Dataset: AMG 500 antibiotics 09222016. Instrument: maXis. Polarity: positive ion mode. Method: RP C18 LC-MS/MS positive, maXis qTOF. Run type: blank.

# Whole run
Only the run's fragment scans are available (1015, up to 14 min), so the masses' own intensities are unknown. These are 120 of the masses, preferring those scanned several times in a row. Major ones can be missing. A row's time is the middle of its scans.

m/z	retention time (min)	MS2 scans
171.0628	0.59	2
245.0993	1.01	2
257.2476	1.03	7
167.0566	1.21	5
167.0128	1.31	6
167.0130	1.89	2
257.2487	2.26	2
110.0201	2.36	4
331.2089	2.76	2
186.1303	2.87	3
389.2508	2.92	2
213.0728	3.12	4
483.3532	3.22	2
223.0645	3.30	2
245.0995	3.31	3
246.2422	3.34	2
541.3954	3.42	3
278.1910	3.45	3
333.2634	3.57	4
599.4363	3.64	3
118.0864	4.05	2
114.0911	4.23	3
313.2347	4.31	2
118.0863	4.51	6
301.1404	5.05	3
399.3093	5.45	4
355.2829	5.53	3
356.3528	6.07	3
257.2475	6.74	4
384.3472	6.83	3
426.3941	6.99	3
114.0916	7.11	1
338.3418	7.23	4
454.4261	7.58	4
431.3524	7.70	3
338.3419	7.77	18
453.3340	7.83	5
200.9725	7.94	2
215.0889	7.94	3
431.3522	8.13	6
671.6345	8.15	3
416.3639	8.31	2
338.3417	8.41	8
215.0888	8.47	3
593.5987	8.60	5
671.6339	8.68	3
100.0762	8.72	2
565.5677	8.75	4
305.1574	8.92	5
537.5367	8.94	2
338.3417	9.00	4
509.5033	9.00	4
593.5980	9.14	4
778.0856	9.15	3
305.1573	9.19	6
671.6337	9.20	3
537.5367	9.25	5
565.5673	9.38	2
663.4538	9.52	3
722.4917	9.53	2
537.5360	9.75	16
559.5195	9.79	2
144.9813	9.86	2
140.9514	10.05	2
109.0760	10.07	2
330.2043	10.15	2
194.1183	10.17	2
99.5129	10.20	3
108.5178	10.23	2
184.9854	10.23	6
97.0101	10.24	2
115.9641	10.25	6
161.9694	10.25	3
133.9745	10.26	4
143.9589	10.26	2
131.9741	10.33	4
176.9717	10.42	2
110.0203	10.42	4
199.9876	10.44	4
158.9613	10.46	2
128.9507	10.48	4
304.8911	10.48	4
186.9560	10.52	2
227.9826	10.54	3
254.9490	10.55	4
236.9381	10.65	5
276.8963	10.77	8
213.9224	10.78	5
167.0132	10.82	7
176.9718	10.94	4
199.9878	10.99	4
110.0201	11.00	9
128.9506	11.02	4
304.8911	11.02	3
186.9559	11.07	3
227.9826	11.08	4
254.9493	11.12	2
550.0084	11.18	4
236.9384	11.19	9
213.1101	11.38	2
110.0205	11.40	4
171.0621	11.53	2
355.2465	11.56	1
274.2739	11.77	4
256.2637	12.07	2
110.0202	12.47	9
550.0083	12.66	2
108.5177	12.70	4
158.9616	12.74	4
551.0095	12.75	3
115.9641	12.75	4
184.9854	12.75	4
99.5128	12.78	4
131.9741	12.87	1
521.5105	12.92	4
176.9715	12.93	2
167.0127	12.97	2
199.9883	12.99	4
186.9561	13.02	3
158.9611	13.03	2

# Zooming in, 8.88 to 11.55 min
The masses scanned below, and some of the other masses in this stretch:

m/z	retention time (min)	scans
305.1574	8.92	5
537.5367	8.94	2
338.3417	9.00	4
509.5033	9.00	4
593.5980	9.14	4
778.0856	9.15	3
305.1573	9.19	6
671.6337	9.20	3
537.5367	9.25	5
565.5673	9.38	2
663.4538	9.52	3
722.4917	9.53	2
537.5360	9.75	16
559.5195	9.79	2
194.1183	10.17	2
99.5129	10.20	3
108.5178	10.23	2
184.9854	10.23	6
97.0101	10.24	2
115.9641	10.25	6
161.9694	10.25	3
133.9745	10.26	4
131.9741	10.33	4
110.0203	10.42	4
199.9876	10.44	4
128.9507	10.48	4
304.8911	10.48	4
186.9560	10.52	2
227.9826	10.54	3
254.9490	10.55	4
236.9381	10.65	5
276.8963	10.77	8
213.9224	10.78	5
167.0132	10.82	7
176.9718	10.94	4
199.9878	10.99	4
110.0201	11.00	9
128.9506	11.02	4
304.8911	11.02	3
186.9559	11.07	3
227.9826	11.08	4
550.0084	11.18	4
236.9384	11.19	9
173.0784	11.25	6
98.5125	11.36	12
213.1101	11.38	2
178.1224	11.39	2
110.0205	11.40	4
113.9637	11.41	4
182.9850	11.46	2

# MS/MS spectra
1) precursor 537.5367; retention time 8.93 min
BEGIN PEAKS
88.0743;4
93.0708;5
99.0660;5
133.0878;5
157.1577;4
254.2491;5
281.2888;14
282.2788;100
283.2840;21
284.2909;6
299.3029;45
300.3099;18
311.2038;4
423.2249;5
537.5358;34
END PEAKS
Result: Tentative composition C34H69N2O2+. This spectrum alone may not be enough to confirm it. Estimated probability 0.67.
Candidates for C34H68N2O2 [M+H]+, with the chance of each:
N-[2-(hexadecanoylamino)ethyl]hexadecanamide, CCCCCCCCCCCCCCCC(=O)NCCNC(=O)CCCCCCCCCCCCCCC: 42%
not listed: 58%
Peaks:
93.0708 = C7H9+
157.1577 = C10H21O+
254.2491 = C16H32NO+
282.2788 = C18H36NO+
537.5358 = C34H69N2O2+ (precursor)

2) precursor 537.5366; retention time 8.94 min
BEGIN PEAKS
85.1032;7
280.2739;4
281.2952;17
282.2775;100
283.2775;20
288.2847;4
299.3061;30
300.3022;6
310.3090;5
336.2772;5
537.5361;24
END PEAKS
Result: Tentatively N-[2-(hexadecanoylamino)ethyl]hexadecanamide, CCCCCCCCCCCCCCCC(=O)NCCNC(=O)CCCCCCCCCCCCCCC or a related isomer (C34H68N2O2, [M+H]+). Estimated probability 0.64. Class: Fatty Acyls.
Peaks:
281.2952 = C18H37N2+
282.2775 = C18H36NO+
299.3061 = C18H39N2O+
310.3090 = C20H40NO+
537.5361 = C34H69N2O2+ (precursor)

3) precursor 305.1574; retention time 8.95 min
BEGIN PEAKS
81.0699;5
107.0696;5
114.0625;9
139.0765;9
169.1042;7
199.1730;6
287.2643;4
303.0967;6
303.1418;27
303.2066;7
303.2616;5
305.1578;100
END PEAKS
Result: No confident formula. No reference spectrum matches.

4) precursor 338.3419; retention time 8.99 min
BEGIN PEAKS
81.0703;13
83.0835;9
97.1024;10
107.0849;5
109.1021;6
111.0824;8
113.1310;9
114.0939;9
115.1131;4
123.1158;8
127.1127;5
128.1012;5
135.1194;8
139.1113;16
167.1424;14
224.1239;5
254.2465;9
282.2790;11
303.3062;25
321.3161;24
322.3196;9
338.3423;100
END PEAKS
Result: Tentatively the lipid FA 22:1 amide (C22H43NO, [M+H]+). Estimated probability 0.58.
Peaks:
81.0703 = C6H9+
107.0849 = C8H11+
109.1021 = C8H13+
123.1158 = C9H15+
127.1127 = C8H15O+
139.1113 = C9H15O+
167.1424 = C11H19O+
254.2465 = C16H32NO+
282.2790 = C18H36NO+
303.3062 = C22H39+
321.3161 = C22H41O+
338.3423 = C22H44NO+ (precursor)

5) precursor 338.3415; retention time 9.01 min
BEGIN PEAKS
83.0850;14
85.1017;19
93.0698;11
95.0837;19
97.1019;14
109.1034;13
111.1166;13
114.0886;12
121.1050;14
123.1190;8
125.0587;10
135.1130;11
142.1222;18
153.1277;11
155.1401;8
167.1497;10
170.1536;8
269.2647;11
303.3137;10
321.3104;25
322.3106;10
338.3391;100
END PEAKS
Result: Composition C22H44NO+; not identified further.

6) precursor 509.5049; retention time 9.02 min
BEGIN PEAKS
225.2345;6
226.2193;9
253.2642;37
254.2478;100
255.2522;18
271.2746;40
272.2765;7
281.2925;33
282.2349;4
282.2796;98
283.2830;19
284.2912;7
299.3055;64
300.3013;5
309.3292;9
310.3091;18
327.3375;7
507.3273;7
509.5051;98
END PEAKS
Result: C32H65N2O2+; most likely C32H64N2O2 as [M+H]+. No structure assigned. Estimated probability 0.94. Class: Fatty Acyls.
Candidates for C32H64N2O2 [M+H]+, with the chance of each:
N-[2-(tetradecanoylamino)ethyl]hexadecanamide, CCCCCCCCCCCCCCCC(=O)NCCNC(=O)CCCCCCCCCCCCC: 50%
not listed: 50%
Peaks:
253.2642 = C16H33N2+
254.2478 = C16H32NO+
271.2746 = C16H35N2O+
282.2796 = C18H36NO+
299.3055 = C18H39N2O+
310.3091 = C20H40NO+
327.3375 = C20H43N2O+
509.5051 = C32H65N2O2+ (precursor)

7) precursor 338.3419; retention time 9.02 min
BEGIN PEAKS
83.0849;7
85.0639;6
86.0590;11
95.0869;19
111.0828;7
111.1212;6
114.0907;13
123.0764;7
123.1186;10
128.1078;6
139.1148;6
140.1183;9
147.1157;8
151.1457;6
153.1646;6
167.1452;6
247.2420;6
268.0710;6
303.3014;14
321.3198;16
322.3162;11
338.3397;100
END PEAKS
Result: Composition C22H44NO+; not identified further.

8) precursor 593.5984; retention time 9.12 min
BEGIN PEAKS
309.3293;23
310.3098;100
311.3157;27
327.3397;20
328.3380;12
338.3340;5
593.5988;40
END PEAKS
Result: Tentative composition C38H77N2O2+. This spectrum alone may not be enough to confirm it. Estimated probability 0.57.
Candidates for C38H76N2O2 [M+H]+, with the chance of each:
CCCCCCCCCCCCCCCCCC(=O)NCCNC(=O)CCCCCCCCCCCCCCCCC: 39%
not listed: 61%
Peaks:
310.3098 = C20H40NO+
593.5988 = C38H77N2O2+ (precursor)

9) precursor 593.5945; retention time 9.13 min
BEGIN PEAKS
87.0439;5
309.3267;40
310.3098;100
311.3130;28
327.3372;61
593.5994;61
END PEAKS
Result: Tentatively CCCCCCCCCCCCCCCCCC(=O)NCCNC(=O)CCCCCCCCCCCCCCCCC or a related isomer (C38H76N2O2, [M+H]+). Estimated probability 0.52. Class: Fatty Acyls.
Candidates for C38H76N2O2 [M+H]+, with the chance of each:
CCCCCCCCCCCCCCCCCC(=O)NCCNC(=O)CCCCCCCCCCCCCCCCC: 43%
not listed: 57%
Peaks:
87.0439 = C4H7O2+
309.3267 = C20H41N2+
310.3098 = C20H40NO+
327.3372 = C20H43N2O+
593.5994 = C38H77N2O2+ (precursor)

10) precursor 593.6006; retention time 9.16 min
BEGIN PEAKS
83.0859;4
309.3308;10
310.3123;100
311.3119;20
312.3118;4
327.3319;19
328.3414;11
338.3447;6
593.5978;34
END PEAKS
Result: Tentative composition C38H77N2O2+. This spectrum alone may not be enough to confirm it.

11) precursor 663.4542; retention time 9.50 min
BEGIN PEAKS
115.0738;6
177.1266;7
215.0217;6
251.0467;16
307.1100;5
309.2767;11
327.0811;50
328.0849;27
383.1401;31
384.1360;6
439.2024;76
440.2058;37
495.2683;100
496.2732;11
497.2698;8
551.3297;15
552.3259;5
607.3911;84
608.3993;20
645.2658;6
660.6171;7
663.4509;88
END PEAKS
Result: Tentative: Tris(2,4-di-tert-butylphenyl)phosphate (C42H63O4P, [M+H]+), CC(C)(C)c1ccc(OP(=O)(Oc2ccc(C(C)(C)C)cc2C(C)(C)C)Oc2ccc(C(C)(C)C)cc2C(C)(C)C)c(C(C)(C)C)c1, or a close isomer. (Organic phosphoric acids and derivatives).
Peaks:
328.0849 = C18H17O4P+•
383.1401 = C22H24O4P+
439.2024 = C26H32O4P+
495.2683 = C30H40O4P+
551.3297 = C34H48O4P+
607.3911 = C38H56O4P+
608.3993 = C38H57O4P+•
663.4509 = C42H64O4P+ (precursor)

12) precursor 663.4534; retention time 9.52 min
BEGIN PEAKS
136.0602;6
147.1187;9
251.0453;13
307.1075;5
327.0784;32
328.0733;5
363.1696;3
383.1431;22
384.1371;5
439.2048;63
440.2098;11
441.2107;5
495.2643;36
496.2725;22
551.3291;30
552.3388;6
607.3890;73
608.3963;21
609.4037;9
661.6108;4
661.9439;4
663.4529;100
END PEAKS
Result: C42H63O4P, [M+H]+: Tris(2,4-di-tert-butylphenyl)phosphate or an isomer (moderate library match). CC(C)(C)c1ccc(OP(=O)(Oc2ccc(C(C)(C)C)cc2C(C)(C)C)Oc2ccc(C(C)(C)C)cc2C(C)(C)C)c(C(C)(C)C)c1. Compound class: Organic acids and derivatives / Organic phosphoric acids and derivatives.
Peaks:
439.2048 = C26H32O4P+
495.2643 = C30H40O4P+
496.2725 = C30H41O4P+•
551.3291 = C34H48O4P+
607.3890 = C38H56O4P+
608.3963 = C38H57O4P+•
609.4037 = C38H58O4P+
663.4529 = C42H64O4P+ (precursor)

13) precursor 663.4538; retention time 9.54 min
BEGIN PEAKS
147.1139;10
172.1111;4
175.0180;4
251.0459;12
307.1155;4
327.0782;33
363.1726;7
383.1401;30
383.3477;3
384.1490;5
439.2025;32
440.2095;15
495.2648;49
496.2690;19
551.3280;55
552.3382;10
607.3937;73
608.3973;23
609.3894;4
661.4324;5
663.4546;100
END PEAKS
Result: Tentative: Tris(2,4-di-tert-butylphenyl)phosphate (C42H63O4P, [M+H]+), CC(C)(C)c1ccc(OP(=O)(Oc2ccc(C(C)(C)C)cc2C(C)(C)C)Oc2ccc(C(C)(C)C)cc2C(C)(C)C)c(C(C)(C)C)c1, or a close isomer. Compound class: Organic acids and derivatives > Organic phosphoric acids and derivatives.
Peaks:
383.1401 = C22H24O4P+
439.2025 = C26H32O4P+
440.2095 = C26H33O4P+•
495.2648 = C30H40O4P+
551.3280 = C34H48O4P+
552.3382 = C34H49O4P+•
607.3937 = C38H56O4P+
663.4546 = C42H64O4P+ (precursor)

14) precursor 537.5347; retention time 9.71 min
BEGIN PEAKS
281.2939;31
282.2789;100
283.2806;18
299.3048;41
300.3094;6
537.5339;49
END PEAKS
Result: Tentatively N-[2-(hexadecanoylamino)ethyl]hexadecanamide, CCCCCCCCCCCCCCCC(=O)NCCNC(=O)CCCCCCCCCCCCCCC or a related isomer (C34H68N2O2, [M+H]+). Estimated probability 0.68. Class: Fatty Acyls.
Peaks:
281.2939 = C18H37N2+
282.2789 = C18H36NO+
299.3048 = C18H39N2O+
537.5339 = C34H69N2O2+ (precursor)

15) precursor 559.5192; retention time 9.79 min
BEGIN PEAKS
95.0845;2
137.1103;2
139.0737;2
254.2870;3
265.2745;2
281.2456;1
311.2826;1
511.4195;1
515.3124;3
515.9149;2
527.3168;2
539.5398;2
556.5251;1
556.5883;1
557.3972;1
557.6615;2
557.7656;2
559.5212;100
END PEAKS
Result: Appears at about the same time as scan 14, and the two masses fit one molecule, C34H68N2O2, as [M+H]+ there and [M+Na]+ here. That would make the ion C34H68N2NaO2+.

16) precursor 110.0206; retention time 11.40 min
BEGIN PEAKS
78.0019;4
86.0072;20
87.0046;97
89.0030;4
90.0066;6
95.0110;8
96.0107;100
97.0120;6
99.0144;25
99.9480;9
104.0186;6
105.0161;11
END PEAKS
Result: Reads as inorganic or metal-containing ion. This scan alone may not settle the call. Estimated probability 0.90.

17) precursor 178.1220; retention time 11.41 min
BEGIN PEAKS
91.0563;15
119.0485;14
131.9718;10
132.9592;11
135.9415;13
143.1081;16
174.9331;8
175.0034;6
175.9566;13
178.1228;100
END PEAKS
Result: Tentative composition C11H16NO+. This scan alone may not settle the call.

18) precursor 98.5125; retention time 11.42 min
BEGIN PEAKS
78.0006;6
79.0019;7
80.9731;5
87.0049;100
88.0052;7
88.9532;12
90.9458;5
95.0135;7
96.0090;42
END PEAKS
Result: No confident formula. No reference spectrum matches.

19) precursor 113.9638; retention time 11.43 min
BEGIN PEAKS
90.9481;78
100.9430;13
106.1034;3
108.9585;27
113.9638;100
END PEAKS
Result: Probably not a sample metabolite as such: iron adduct ion, FeC2H4NO+. Estimated probability 0.96.

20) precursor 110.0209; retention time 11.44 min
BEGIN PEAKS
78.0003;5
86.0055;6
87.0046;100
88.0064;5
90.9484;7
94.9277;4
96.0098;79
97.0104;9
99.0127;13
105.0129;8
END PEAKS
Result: Reads as inorganic or metal-containing ion. This scan alone may not settle the call. Estimated probability 0.90.

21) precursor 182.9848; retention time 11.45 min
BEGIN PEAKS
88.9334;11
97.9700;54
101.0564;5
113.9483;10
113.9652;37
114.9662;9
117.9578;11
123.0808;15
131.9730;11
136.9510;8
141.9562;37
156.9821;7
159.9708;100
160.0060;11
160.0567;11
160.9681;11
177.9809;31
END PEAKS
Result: Reads as inorganic or metal-containing ion. Estimated probability 0.80.

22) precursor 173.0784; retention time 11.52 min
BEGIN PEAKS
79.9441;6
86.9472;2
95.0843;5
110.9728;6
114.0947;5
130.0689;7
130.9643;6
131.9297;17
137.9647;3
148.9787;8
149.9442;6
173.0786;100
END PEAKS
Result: Reads as inorganic or metal-containing ion. This scan alone may not settle the call. Estimated probability 0.78.

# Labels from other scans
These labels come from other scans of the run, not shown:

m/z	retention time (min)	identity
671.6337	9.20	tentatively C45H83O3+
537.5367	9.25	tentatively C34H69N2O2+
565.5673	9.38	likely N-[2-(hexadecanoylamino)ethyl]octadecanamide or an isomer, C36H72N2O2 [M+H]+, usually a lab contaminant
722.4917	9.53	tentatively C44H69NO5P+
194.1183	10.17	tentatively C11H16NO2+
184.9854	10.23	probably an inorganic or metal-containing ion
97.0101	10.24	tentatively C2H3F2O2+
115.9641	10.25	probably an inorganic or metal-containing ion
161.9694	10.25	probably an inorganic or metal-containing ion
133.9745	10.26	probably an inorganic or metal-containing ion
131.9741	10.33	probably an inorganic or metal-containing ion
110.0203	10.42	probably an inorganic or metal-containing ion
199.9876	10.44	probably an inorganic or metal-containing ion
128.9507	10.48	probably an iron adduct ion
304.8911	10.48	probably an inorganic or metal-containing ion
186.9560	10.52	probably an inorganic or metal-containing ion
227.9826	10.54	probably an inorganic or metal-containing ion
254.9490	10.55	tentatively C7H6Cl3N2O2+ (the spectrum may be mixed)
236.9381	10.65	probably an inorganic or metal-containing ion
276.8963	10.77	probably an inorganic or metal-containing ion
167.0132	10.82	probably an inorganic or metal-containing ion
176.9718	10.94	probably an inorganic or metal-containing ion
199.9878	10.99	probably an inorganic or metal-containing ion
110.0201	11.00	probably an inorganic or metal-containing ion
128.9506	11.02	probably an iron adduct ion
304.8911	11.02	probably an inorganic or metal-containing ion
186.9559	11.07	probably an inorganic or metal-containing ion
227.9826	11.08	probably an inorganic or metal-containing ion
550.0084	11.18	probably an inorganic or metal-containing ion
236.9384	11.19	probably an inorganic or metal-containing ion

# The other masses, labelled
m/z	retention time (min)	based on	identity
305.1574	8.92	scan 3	unknown
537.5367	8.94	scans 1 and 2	tentatively N-[2-(hexadecanoylamino)ethyl]hexadecanamide or an isomer, C34H68N2O2 [M+H]+, usually a lab contaminant
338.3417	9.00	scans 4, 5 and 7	tentatively FA 22:1 amide, C22H43NO [M+H]+, usually a lab contaminant
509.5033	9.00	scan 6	probably C32H64N2O2 [M+H]+
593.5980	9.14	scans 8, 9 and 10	tentatively CCCCCCCCCCCCCCCCCC(=O)NCCNC(=O)CCCCCCCCCCCCCCCCC or an isomer, C38H76N2O2 [M+H]+, usually a lab contaminant
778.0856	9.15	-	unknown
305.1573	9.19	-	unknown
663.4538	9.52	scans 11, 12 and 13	tentatively Tris(2,4-di-tert-butylphenyl)phosphate or an isomer, C42H63O4P [M+H]+, usually a lab contaminant
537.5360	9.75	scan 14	tentatively N-[2-(hexadecanoylamino)ethyl]hexadecanamide or an isomer, C34H68N2O2 [M+H]+, usually a lab contaminant
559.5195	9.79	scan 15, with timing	probably [M+Na]+ of the molecule that gives 537.5360 (tentatively N-[2-(hexadecanoylamino)ethyl]hexadecanamide or an isomer), usually a lab contaminant
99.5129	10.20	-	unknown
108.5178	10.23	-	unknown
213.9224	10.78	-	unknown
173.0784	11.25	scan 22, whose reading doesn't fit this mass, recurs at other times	unknown (perhaps background, or a peak's tail)
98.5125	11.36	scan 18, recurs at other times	unknown (perhaps background, or a peak's tail)
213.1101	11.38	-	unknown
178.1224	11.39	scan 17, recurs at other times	tentatively C11H16NO+ (perhaps background, or a peak's tail)
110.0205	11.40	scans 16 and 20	probably an inorganic or metal-containing ion
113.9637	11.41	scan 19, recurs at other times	probably an iron adduct ion (perhaps background, or a peak's tail)
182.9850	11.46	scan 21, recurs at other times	probably an inorganic or metal-containing ion (perhaps background, or a peak's tail)

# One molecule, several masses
- At 9.75 min, 2 masses probably come from one molecule, tentatively N-[2-(hexadecanoylamino)ethyl]hexadecanamide or an isomer (C34H68N2O2), usually a lab contaminant: 537.5360 [M+H]+ and 559.5195 [M+Na]+.